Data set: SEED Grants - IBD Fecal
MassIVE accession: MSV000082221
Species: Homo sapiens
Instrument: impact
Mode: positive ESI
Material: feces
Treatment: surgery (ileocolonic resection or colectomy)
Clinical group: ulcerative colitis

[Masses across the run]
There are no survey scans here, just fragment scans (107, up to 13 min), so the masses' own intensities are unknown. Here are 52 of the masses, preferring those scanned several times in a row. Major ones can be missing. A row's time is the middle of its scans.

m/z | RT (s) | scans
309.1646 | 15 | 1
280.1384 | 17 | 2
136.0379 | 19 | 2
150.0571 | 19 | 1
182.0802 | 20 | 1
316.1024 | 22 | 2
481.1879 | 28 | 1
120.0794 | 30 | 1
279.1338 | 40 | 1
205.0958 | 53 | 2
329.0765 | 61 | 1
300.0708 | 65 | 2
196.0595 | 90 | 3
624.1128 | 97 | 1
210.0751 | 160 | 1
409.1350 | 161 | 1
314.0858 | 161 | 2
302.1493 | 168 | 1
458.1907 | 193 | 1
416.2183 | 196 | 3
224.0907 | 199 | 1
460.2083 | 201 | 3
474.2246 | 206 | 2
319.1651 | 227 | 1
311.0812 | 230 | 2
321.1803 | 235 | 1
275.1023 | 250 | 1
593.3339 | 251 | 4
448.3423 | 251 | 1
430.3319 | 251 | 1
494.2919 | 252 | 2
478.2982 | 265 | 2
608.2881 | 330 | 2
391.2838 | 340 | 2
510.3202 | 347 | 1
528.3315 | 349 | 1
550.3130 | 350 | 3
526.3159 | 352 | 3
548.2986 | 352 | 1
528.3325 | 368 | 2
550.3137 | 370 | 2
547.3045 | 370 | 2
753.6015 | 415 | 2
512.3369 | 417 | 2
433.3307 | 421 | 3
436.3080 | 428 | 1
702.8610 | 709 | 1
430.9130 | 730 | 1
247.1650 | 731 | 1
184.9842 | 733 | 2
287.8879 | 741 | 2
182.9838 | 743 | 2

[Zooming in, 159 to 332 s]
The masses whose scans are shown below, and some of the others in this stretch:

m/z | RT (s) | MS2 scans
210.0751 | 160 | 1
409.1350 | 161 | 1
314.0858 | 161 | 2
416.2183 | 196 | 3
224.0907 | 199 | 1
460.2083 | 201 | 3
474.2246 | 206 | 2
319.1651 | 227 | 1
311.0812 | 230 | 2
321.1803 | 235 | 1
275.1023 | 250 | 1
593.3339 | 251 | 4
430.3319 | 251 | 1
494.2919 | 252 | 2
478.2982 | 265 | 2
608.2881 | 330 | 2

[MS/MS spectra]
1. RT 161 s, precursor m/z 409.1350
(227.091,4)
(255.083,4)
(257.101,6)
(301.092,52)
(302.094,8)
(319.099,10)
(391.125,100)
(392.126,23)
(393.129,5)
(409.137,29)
Level 4: C20H19F3N2O4 | [M+H]+.
Annotated peaks:
m/z 301.092 C17H12F3N2+ (C3H8O4 lost)
m/z 391.125 C20H18F3N2O3+ (H2O lost)
m/z 409.137 precursor

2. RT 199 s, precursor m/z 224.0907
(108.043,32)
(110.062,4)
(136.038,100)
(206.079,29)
Ion C11H14NO4+, likely [M+H]+ of C11H13NO4; structure open. (p = 0.97). Likely class: Benzene and substituted derivatives.
Annotated peaks:
m/z 108.043 C6H6NO+ (C5H8O3 lost)
m/z 136.038 C7H6NO2+ (C4H8O2 lost)
m/z 206.079 C11H12NO3+ (H2O lost)
Ranked candidates for C11H13NO4 [M+H]+:
5-(butanoylamino)-2-hydroxybenzoic acid, CCCC(=O)Nc1ccc(O)c(C(=O)O)c1, p=0.47
2-hydroxy-5-(2-methylpropanoylamino)benzoic acid, CC(C)C(=O)Nc1ccc(O)c(C(=O)O)c1, p=0.07
none of these, p=0.46

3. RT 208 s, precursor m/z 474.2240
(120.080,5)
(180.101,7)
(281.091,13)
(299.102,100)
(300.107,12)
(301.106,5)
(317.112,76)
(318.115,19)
The ion is C24H32N3O7+. (p = 0.96).
Annotated peaks:
m/z 120.080 C8H10N+
m/z 180.101 C10H14NO2+

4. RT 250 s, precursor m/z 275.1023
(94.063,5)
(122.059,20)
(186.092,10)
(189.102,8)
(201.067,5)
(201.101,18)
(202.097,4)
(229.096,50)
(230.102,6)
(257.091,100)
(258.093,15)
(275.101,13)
Ion C14H15N2O4+, likely [M+H]+ of C14H14N2O4; structure open. (p = 0.96).
Annotated peaks:
m/z 94.063 C6H8N+ (C8H7NO4 lost)
m/z 122.059 C7H8NO+ (C7H7NO3 lost)
m/z 189.102 C11H13N2O+ (C3H2O3 lost)
m/z 201.101 C12H13N2O+ (C2H2O3 lost)
m/z 229.096 C13H13N2O2+ (CH2O2 lost)
m/z 257.091 C14H13N2O3+ (H2O lost)
m/z 275.101 precursor

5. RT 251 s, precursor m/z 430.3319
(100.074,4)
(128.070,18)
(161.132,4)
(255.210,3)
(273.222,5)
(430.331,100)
The ion is C27H44NO3+. (p = 0.99).
Annotated peaks:
m/z 100.074 C5H10NO+
m/z 128.070 C6H10NO2+
m/z 161.132 C12H17+
m/z 255.210 C19H27+ (C8H17NO3 lost)
m/z 430.331 precursor

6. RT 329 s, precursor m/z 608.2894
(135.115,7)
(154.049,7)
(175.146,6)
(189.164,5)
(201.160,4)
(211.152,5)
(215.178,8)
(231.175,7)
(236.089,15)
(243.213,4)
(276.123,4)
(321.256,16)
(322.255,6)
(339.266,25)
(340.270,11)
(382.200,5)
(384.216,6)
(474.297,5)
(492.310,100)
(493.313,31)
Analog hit: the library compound | CC(CCC(=O)NCCS(=O)(=O)O)C1CCC2C3CCC4CC(OS(=O)(=O)O)CCC4(C)C3CC(O)C12C | [M+H]+ | delta +28.0313 | +C2H4. That gives C28H49NO9S2 ([M+H]+). The link is tentative.
Annotated peaks:
m/z 135.115 C10H15+
m/z 154.049 C7H8NO3+
m/z 175.146 C13H19+
m/z 189.164 C11H25S+
m/z 201.160 C15H21+
m/z 215.178 C16H23+
m/z 231.175 C13H27OS+
m/z 236.089 C12H14NO4+
m/z 243.213 C15H31S+
m/z 339.266 C21H39OS+
m/z 382.200 C20H32NO4S+

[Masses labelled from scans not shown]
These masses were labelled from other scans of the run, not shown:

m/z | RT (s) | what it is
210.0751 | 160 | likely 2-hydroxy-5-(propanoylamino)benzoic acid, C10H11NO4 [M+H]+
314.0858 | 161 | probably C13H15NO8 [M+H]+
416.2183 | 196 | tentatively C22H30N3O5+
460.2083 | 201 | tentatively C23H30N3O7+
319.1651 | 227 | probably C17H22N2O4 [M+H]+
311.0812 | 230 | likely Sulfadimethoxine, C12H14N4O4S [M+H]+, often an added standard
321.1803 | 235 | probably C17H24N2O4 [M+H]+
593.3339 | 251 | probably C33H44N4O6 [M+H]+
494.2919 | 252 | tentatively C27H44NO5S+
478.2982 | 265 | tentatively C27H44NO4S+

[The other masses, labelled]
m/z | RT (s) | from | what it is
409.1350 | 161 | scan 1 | probably C20H19F3N2O4 [M+H]+
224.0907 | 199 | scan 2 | probably C11H13NO4 [M+H]+
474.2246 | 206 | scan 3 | C24H32N3O7+
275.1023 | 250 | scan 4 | probably C14H14N2O4 [M+H]+
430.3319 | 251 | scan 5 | C27H44NO3+
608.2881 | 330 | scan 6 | probably C28H49NO9S2 [M+H]+